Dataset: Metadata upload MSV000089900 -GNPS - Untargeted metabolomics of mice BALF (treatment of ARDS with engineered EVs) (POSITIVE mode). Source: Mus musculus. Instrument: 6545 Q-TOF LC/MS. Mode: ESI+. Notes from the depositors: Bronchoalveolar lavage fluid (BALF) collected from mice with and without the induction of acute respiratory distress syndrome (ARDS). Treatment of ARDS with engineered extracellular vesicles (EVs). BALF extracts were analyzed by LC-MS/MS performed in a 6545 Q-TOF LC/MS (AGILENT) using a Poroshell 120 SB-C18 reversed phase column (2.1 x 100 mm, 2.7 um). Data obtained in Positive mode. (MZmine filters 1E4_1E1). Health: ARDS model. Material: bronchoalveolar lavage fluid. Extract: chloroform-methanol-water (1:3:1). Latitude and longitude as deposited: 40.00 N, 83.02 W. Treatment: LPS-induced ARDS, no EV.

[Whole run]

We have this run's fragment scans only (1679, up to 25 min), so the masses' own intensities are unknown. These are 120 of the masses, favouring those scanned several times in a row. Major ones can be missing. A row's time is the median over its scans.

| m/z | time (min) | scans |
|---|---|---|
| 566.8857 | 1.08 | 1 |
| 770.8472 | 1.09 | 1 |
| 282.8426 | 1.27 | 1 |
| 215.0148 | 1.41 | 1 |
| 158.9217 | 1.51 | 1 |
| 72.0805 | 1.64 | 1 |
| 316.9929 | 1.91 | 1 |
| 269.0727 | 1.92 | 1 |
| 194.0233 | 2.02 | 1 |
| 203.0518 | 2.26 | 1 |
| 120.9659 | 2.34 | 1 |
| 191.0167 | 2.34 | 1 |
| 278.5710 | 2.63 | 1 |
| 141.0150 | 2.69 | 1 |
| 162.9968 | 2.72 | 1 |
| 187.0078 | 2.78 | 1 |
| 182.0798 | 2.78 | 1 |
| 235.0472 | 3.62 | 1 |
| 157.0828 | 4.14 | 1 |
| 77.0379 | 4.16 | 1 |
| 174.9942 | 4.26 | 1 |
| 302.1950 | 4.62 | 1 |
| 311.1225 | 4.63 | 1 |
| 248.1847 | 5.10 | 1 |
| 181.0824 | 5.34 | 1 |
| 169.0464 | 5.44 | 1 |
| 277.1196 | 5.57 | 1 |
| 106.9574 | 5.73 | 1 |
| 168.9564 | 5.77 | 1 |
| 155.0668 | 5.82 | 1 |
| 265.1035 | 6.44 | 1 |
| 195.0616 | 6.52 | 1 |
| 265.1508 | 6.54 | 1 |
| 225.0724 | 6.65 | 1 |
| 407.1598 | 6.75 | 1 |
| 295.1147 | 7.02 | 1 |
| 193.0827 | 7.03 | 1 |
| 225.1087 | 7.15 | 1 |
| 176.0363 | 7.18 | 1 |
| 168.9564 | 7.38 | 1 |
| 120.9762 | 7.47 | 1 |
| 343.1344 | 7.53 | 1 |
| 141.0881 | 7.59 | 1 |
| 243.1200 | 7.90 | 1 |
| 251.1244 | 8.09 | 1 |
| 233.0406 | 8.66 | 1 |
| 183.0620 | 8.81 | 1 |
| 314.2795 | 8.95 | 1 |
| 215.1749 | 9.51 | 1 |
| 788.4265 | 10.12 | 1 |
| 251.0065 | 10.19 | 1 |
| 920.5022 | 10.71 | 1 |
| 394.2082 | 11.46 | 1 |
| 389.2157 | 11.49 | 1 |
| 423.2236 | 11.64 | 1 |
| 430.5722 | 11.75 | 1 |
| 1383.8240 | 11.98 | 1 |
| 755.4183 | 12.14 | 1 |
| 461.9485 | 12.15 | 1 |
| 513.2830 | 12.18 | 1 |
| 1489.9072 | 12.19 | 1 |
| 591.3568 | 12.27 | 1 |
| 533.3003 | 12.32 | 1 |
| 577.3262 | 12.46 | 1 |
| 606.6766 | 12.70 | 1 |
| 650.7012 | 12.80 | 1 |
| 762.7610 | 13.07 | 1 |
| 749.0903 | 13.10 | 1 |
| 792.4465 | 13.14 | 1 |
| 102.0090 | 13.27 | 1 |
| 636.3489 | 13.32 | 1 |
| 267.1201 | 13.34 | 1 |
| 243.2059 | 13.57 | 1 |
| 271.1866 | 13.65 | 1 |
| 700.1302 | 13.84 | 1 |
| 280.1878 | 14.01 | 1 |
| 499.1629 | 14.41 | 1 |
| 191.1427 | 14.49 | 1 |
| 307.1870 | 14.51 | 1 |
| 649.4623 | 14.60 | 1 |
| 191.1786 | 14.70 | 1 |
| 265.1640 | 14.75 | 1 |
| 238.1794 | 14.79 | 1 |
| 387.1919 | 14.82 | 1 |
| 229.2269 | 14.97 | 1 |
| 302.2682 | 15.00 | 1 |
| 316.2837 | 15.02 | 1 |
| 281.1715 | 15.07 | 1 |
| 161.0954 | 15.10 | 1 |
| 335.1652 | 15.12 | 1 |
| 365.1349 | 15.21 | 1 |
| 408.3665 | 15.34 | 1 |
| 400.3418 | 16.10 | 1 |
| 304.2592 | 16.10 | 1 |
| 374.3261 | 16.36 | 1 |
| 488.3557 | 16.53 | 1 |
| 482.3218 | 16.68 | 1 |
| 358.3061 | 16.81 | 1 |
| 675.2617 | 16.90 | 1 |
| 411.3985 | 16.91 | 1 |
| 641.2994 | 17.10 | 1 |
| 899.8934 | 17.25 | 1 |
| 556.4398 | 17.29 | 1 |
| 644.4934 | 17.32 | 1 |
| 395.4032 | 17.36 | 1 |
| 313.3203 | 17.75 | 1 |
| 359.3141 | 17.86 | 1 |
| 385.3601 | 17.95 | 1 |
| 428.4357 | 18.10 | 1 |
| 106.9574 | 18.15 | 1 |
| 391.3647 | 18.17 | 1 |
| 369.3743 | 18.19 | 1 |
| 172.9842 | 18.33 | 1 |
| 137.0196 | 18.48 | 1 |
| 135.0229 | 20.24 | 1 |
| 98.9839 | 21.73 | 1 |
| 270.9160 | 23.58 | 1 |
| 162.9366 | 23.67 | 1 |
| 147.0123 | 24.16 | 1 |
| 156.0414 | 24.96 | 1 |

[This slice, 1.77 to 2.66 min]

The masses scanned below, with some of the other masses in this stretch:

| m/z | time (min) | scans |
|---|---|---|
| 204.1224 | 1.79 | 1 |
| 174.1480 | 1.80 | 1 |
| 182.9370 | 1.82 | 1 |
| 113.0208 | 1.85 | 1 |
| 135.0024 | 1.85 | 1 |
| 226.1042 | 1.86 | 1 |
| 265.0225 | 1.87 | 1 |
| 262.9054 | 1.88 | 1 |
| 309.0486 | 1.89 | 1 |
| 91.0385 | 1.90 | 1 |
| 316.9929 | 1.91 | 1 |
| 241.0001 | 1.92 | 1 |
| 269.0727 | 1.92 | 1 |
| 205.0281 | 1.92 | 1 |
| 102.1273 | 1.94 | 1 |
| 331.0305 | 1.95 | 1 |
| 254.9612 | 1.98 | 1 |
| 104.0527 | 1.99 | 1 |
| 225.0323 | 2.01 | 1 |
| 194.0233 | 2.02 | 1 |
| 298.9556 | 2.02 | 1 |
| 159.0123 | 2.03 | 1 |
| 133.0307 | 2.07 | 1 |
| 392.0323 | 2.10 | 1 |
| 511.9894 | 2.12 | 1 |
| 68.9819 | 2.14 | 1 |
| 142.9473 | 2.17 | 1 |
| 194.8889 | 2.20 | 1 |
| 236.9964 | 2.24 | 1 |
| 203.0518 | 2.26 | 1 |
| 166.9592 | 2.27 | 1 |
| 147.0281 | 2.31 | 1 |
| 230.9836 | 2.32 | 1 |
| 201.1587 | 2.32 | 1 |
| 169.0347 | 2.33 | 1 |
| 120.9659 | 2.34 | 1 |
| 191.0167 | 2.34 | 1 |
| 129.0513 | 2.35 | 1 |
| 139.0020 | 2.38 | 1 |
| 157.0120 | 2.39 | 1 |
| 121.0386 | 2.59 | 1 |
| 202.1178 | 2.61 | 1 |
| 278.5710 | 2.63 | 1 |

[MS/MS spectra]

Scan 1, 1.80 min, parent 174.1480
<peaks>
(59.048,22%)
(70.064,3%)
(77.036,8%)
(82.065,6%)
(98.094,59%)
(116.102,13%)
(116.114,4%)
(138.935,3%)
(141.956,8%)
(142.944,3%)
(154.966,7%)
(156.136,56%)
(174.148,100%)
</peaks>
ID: The ion is C9H20NO2+. A better scan would help confirm this.

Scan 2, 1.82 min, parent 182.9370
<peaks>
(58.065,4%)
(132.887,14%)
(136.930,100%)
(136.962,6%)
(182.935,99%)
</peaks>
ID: Ion formula probably C5H2ClNaO2P+. A better scan would help confirm this.

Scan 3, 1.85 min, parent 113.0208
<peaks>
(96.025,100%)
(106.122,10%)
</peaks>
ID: Ion formula probably C3H6NaO3+. A better scan would help confirm this. Some main peaks are unassigned, so the spectrum may be mixed.

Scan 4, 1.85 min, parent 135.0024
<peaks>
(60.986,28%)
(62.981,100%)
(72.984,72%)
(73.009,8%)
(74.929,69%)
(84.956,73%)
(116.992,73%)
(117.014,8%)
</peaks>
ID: Ion formula probably C4H8OPS+. A better scan would help confirm this. Some main peaks are unassigned, so the spectrum may be mixed.

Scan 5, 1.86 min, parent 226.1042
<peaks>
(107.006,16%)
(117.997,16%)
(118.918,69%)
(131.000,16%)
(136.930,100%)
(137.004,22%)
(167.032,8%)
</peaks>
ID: The ion is C9H17NNaO4+. This ion alone may not settle the call. Some main peaks are unassigned, so the spectrum may be mixed.

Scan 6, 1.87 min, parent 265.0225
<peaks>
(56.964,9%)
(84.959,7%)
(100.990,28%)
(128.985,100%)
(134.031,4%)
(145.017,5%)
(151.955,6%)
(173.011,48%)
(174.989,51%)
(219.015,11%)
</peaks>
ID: Probably not a sample metabolite as such: calcium adduct ion, CaC7H13O8+.

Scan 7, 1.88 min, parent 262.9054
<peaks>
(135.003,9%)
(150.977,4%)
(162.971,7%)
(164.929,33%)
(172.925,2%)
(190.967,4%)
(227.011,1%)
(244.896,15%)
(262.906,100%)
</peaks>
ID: Reads as inorganic or metal-containing ion. A better scan would help confirm this.

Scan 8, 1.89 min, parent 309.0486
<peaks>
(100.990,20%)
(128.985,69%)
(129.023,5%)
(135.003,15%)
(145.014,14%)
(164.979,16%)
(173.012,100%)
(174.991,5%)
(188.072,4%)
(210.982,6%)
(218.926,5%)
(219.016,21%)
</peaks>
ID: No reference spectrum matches. Tentative formulas, best first: C9H14N2O8P+ 0.27. Neutral losses: C6H12O6 to 128.985.

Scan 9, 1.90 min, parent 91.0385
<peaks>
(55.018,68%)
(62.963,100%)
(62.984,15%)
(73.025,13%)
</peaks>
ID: The ion is C3H7O3+. A better scan would help confirm this. Some main peaks are unassigned, so the spectrum may be mixed.

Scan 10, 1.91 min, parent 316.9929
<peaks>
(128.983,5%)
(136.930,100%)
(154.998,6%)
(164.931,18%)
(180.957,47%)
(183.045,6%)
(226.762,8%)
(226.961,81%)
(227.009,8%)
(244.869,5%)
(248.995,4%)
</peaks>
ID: Reads as inorganic or metal-containing ion.

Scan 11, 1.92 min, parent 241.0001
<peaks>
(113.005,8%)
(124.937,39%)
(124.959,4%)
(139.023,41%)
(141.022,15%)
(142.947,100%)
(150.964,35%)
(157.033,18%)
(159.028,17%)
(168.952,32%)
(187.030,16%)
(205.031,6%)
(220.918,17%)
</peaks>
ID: Reads as inorganic or metal-containing ion.

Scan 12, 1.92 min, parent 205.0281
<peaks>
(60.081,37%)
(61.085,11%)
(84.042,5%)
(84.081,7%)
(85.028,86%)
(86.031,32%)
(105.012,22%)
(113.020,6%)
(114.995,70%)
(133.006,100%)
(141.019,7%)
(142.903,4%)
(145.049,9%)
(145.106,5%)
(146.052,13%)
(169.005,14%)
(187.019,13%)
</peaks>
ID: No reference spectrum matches. Tentative formulas, best first: C6H9N2O4S+ 0.70. Top candidate: [M+H]+ of C6H8N2O4S. Assuming C6H9N2O4S+: fragment formulas: 169.005 C6H5N2O2S+, 145.049 C6H9O4+, 133.006 C3H5N2O2S+, 114.995 C3H3N2OS+, 105.012 C2H5N2OS+, 85.028 C4H5O2+. Neutral losses: 2 H2O to 169.005.

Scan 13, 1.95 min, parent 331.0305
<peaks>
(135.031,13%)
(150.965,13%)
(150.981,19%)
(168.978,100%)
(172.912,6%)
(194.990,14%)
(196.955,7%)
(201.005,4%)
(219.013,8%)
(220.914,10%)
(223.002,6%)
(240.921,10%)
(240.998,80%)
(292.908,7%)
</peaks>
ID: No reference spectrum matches. Tentative formulas, best first: C9H13N2NaO8P+ 0.68. Top candidate: [M+Na]+ of C9H13N2O8P. Neutral losses: C6H10O5 to 168.978, C6H12O6 to 150.965.

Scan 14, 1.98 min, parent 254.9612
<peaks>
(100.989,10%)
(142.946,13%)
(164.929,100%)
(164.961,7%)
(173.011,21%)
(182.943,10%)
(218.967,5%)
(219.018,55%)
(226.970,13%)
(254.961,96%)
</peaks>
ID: Reads as inorganic or metal-containing ion.

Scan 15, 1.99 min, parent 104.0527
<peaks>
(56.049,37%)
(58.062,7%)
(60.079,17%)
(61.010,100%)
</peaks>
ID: C4H10NS+; most likely C4H9NS as [M+H]+. No structure assigned.
Structure candidates for C4H9NS [M+H]+, most likely first:
- CSCCC=N (in silico): 17%
- 1-(methylsulfanylmethyl)aziridine, CSCN1CC1: 10%
- N-(methylsulfanylmethyl)ethenamine, C=CNCSC: 5%
- something else: 68%
Annotated peaks:
- 61.010 = C2H5S+ (loss of C2H5N)
- 60.079 = C3H10N+ (loss of CS)
- 56.049 = C3H6N+ (loss of CH4S)

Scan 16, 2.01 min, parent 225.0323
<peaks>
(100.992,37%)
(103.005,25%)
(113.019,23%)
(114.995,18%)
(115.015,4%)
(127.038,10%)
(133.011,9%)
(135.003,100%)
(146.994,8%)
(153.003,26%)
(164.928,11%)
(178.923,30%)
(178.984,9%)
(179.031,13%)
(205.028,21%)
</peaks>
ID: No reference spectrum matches. Tentative formulas, best first: C7H8F3N2OS+ 0.98. Top candidate: [M+H]+ of C7H7F3N2OS. Assuming C7H8F3N2OS+: assigned product ions: 133.011 C5H6FOS+, 127.038 C4H6F3O+, 114.995 C3H3N2OS+.

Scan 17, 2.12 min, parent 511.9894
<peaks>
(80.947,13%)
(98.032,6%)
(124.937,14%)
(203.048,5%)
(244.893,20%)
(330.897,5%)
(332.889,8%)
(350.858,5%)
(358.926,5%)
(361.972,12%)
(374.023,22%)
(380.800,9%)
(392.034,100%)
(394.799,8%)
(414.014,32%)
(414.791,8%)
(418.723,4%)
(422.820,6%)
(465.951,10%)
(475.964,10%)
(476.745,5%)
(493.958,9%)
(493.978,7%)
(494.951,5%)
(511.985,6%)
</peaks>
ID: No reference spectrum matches. Formula: undetermined. Neutral losses: 2 H2O to 475.964, H3PO4 to 414.014.

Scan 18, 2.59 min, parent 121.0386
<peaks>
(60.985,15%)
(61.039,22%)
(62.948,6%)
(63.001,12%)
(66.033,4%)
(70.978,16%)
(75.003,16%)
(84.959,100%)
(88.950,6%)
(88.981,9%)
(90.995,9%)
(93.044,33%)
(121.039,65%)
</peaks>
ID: The ion is C6H5N2O+. A better scan would help confirm this. Some main peaks are unassigned, so the spectrum may be mixed.

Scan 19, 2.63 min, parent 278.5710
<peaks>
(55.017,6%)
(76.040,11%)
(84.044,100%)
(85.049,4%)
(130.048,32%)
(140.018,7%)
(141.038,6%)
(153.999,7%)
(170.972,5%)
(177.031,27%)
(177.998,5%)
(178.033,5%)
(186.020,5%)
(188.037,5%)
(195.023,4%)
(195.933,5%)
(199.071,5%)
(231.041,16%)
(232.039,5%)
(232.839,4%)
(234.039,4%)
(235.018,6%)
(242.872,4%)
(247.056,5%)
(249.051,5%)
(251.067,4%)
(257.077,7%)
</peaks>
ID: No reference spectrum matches. Formula: undetermined.

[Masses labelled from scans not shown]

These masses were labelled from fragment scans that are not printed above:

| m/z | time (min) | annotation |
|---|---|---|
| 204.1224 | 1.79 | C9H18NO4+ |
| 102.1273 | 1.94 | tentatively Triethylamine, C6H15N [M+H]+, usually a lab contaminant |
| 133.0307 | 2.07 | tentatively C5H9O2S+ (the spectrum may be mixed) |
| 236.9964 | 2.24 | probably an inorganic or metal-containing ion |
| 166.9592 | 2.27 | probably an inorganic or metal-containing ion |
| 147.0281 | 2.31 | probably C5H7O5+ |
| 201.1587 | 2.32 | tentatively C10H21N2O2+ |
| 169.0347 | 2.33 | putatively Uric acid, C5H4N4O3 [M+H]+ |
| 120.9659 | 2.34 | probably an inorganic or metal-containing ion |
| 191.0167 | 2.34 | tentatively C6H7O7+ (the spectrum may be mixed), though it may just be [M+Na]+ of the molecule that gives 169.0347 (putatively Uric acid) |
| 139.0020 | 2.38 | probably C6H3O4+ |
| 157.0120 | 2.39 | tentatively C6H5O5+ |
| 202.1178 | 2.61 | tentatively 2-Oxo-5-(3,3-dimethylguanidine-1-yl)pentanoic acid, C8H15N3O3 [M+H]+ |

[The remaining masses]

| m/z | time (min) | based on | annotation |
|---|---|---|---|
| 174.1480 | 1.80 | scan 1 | probably C9H20NO2+ |
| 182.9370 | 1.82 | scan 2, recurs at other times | tentatively C5H2ClNaO2P+ (perhaps background, or a peak's tail) |
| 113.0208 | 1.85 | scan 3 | tentatively C3H6NaO3+ (the spectrum may be mixed) |
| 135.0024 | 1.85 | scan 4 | tentatively C4H8OPS+ (the spectrum may be mixed) |
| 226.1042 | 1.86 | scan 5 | probably C9H17NNaO4+ (the spectrum may be mixed) |
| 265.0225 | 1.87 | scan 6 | probably a calcium adduct ion |
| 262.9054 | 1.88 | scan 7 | probably an inorganic or metal-containing ion |
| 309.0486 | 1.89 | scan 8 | unlabelled |
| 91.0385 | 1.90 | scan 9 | probably C3H7O3+ (the spectrum may be mixed) |
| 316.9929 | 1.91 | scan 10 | probably an inorganic or metal-containing ion |
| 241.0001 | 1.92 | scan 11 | probably an inorganic or metal-containing ion |
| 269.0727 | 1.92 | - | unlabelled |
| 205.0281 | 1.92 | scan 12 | unlabelled |
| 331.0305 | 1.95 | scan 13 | unlabelled |
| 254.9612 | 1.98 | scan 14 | probably an inorganic or metal-containing ion |
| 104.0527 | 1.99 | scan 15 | probably C4H9NS [M+H]+ |
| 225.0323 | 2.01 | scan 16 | unlabelled |
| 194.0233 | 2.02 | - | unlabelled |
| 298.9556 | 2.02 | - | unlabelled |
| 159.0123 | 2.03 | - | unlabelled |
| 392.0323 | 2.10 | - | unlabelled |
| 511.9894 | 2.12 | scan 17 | unlabelled |
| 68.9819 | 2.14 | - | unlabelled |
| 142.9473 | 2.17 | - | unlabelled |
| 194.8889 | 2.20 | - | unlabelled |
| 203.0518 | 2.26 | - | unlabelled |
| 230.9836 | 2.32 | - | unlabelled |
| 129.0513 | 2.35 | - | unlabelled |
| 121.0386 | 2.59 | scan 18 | probably C6H5N2O+ (the spectrum may be mixed) |
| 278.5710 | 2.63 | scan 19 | unlabelled |